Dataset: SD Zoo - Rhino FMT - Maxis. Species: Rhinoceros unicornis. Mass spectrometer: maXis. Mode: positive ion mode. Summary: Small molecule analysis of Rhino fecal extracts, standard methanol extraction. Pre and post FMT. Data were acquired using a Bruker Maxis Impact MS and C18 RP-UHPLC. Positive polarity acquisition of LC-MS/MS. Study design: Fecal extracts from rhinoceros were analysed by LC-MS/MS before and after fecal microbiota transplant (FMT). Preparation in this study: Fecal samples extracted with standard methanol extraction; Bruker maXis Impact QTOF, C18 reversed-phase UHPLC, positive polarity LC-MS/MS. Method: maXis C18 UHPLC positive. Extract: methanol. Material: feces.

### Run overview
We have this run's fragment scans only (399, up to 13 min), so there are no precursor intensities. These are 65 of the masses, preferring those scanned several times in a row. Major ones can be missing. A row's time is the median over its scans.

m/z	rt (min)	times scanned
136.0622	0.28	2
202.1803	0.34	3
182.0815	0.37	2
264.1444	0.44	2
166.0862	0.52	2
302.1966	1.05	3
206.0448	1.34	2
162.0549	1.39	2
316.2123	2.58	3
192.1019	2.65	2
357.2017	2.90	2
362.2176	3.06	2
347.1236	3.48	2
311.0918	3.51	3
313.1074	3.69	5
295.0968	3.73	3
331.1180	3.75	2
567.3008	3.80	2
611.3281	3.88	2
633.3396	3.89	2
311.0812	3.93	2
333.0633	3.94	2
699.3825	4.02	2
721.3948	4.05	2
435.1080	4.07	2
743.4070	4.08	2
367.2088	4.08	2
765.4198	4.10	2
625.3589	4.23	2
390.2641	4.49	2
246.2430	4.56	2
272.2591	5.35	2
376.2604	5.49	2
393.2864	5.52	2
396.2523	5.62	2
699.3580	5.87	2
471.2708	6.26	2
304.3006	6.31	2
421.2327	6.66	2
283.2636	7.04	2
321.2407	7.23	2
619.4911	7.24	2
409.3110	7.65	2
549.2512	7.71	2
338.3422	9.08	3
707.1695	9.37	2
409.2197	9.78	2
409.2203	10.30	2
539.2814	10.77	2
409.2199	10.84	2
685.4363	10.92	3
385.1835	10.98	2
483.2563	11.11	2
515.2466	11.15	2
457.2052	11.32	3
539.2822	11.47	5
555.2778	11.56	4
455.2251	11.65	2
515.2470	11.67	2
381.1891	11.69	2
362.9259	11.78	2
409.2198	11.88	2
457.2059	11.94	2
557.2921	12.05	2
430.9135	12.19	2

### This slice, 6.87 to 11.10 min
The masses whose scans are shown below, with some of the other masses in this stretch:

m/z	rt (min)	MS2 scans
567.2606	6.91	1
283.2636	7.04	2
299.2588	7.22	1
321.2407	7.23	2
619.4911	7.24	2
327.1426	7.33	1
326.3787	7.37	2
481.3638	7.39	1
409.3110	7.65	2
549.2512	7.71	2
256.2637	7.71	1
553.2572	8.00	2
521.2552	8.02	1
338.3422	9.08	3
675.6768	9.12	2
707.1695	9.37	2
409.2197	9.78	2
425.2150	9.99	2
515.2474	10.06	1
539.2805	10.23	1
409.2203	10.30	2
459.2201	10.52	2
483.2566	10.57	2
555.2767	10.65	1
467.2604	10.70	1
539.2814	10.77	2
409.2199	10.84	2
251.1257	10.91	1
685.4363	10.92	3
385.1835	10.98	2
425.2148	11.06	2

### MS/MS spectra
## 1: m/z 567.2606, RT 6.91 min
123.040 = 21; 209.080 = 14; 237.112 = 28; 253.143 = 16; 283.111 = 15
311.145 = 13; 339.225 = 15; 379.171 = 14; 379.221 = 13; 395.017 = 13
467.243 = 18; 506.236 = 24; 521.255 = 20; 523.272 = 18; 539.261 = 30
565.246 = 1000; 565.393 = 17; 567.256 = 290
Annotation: Ranked ion formulas (unconfirmed): C33H35N4O5+ 0.29.

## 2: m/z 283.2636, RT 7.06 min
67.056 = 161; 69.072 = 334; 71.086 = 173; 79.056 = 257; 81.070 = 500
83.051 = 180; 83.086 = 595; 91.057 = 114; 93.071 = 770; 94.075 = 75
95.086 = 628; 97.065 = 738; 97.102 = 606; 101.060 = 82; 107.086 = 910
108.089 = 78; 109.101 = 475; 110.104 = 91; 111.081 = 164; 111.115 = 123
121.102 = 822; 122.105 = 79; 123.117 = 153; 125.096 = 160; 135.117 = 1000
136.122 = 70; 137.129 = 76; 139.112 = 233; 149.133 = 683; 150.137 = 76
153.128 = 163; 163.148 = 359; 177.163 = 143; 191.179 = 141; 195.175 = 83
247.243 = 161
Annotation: Assigned ions: 135.117 C10H15+, 107.086 C8H11+. The ion is C18H35O2+. Confidence 1.00. Likely class: Fatty Acyls.

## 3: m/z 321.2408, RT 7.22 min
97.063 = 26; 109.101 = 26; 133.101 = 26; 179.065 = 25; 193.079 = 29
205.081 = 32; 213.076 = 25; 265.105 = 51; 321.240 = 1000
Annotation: Tentative composition C18H34NaO3+. This scan alone may not settle the call.

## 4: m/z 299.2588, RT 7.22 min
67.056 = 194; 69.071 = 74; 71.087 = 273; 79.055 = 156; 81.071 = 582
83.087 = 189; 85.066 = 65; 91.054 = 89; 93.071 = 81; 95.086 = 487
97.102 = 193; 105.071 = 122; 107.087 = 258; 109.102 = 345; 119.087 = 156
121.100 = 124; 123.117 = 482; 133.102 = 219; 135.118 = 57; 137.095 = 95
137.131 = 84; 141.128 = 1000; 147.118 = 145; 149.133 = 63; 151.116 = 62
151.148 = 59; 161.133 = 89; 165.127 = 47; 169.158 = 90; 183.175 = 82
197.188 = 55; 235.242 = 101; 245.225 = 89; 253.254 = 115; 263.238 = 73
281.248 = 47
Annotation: Assigned product ions: 141.128 C9H17O+, 123.117 C9H15+, 95.086 C7H11+, 81.071 C6H9+. [M+H]+ of C18H34O3; best candidate, uncertain: 10-Oxooctadecanoic acid, CCCCCCCCC(=O)CCCCCCCCC(=O)O. Confidence 0.65. Likely class: Fatty Acyls.
Ranked candidates for C18H34O3 [M+H]+:
  10-Oxooctadecanoic acid, CCCCCCCCC(=O)CCCCCCCCC(=O)O, p=65%
  other, p=35%

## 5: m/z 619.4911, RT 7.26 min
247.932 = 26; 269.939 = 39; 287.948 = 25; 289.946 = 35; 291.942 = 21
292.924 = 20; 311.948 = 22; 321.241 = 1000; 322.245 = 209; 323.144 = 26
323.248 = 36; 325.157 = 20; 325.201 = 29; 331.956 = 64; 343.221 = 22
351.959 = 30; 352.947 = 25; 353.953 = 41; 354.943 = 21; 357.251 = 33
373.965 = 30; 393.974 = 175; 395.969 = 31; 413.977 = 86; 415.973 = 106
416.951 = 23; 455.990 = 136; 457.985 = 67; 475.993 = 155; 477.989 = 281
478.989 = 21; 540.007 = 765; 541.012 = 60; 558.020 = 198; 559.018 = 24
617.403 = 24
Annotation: Comes out with scan 4, and the two masses fit one molecule, C18H34O3, as [M+H]+ there and [2M+Na]+ here. The ion is then C36H68NaO6+.

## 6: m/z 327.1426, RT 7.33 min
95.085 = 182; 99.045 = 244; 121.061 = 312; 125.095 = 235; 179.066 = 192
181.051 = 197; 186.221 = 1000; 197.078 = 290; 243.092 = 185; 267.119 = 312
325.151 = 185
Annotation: Small ions: 99.045 C5H7O2+, 95.085 C7H11+.

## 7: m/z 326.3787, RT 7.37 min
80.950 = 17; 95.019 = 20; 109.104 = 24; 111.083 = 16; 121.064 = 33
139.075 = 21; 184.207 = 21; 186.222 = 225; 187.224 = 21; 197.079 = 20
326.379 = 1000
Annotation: Tentatively Didecyl-dimethylammonium, CCCCCCCCCC[N+](C)(C)CCCCCCCCCC or a related isomer (C22H48N, [M]+). Confidence 0.67. Likely class: Organonitrogen compounds. This scan alone may not settle the call.

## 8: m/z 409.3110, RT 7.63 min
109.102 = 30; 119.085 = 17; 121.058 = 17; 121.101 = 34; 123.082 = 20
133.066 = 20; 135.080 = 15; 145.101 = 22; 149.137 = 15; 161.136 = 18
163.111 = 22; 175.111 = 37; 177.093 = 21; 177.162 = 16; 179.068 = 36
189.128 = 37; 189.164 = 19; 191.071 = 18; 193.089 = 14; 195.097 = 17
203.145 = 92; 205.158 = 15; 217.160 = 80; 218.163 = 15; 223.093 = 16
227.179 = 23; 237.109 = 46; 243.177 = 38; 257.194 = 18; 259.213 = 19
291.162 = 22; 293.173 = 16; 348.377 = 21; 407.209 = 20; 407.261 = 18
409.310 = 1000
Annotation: Fragments: 217.160 C15H21O+, 203.145 C14H19O+, 189.128 C13H17O+, 121.101 C9H13+. Tentative composition C28H41O2+.

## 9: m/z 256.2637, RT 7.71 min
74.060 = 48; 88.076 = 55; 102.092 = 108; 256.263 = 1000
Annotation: Fragment formulas: 102.092 C5H12NO+, 88.076 C4H10NO+, 74.060 C3H8NO+. Tentatively Palmitamide, CCCCCCCCCCCCCCCC(N)=O or a related isomer (C16H33NO, [M+H]+). Confidence 0.52.
Ranked candidates for C16H33NO [M+H]+:
  Palmitamide, CCCCCCCCCCCCCCCC(N)=O, p=34%
  N-tetradecylacetamide, CCCCCCCCCCCCCCNC(C)=O, p=11%
  N-methylpentadecanamide, CCCCCCCCCCCCCCC(=O)NC, p=4%
  amylamine-C11:0, CCCCCCCCCCC(=O)NCCCCC, p=4%
  other, p=47%

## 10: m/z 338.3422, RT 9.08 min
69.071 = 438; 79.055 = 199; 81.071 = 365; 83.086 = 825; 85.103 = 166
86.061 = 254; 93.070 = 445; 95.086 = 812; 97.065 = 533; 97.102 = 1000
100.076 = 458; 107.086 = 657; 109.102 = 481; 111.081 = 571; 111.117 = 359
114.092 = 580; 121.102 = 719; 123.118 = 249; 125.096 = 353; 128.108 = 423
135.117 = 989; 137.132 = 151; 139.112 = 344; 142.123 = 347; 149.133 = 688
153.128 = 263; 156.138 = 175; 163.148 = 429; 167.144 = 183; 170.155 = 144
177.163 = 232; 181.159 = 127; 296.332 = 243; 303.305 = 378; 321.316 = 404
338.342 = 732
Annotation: Assigned product ions: 135.117 C10H15+, 97.102 C7H13+. The ion is C22H44NO+. Confidence 1.00. Likely class: Fatty Acyls.

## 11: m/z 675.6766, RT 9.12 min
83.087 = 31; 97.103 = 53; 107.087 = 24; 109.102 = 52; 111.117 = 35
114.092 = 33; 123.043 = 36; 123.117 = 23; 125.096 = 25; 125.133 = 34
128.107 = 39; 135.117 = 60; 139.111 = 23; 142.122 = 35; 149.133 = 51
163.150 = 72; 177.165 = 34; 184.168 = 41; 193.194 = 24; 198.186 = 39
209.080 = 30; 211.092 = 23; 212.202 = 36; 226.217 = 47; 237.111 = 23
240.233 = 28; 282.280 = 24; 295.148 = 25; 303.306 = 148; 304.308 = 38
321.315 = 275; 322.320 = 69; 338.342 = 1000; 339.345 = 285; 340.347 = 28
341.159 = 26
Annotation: Peaks explained: 338.342 C22H44NO+, 321.315 C22H41O+, 303.306 C22H39+. The ion is C44H87N2O2+. Confidence 0.99. Likely class: Fatty Acyls.

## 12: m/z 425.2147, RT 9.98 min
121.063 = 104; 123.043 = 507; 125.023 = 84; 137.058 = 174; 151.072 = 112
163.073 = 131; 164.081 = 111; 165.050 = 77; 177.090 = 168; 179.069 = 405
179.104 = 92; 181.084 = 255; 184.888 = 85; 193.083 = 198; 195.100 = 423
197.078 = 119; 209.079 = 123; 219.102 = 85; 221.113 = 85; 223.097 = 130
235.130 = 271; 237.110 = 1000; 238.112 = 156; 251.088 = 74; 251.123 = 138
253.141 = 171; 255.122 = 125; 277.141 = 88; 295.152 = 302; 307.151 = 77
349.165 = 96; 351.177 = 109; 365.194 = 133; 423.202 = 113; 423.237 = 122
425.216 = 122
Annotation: Assigned ions: 195.100 C9H16NaO3+, 179.069 C8H12NaO3+. Ion C20H34NaO8+, likely [M+Na]+ of C20H34O8; structure open. Confidence 0.90.

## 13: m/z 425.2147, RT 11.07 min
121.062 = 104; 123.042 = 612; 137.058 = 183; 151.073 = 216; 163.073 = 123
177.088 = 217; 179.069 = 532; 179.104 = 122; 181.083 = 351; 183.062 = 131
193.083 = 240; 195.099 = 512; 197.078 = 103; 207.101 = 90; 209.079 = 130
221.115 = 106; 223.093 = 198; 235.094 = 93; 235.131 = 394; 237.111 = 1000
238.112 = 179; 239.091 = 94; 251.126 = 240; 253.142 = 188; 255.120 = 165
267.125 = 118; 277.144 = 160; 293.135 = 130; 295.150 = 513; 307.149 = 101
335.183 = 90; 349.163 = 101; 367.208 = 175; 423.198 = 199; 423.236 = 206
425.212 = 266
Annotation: Fragment formulas: 195.099 C9H16NaO3+, 179.069 C8H12NaO3+. Ion C20H34NaO8+, likely [M+Na]+ of C20H34O8; structure open. Confidence 0.90.

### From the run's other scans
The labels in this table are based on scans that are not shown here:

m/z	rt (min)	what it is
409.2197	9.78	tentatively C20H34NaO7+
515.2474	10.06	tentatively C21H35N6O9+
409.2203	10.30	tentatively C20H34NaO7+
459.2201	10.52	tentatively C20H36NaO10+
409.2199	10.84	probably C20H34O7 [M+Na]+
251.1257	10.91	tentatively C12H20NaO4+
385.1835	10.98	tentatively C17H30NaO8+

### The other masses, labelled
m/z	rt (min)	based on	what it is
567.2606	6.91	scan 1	not assigned
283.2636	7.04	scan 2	C18H35O2+
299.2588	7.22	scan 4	tentatively 10-Oxooctadecanoic acid, C18H34O3 [M+H]+
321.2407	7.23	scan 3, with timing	probably [M+Na]+ of the molecule that gives 299.2588 (tentatively 10-Oxooctadecanoic acid)
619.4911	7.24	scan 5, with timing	probably [2M+Na]+ of the molecule that gives 299.2588 (tentatively 10-Oxooctadecanoic acid)
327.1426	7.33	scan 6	not assigned
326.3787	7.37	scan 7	tentatively Didecyl-dimethylammonium or an isomer, C22H48N [M]+, usually a lab contaminant
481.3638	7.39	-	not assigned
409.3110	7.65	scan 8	tentatively C28H41O2+
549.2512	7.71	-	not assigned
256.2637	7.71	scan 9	tentatively Palmitamide or an isomer, C16H33NO [M+H]+, usually a lab contaminant
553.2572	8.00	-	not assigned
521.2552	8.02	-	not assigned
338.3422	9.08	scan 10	C22H44NO+
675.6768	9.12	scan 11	C44H87N2O2+
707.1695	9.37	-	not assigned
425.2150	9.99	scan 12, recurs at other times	probably C20H34O8 [M+Na]+ (perhaps background, or a peak's tail)
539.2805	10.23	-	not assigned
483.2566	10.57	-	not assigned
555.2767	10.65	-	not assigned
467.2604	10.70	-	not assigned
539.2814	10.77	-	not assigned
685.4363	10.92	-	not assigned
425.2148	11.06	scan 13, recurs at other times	probably C20H34O8 [M+Na]+ (perhaps background, or a peak's tail)

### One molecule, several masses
- At 7.22 min, 3 masses probably come from one molecule, tentatively 10-Oxooctadecanoic acid (C18H34O3): 299.2588 [M+H]+, 321.2407 [M+Na]+ and 619.4911 [2M+Na]+.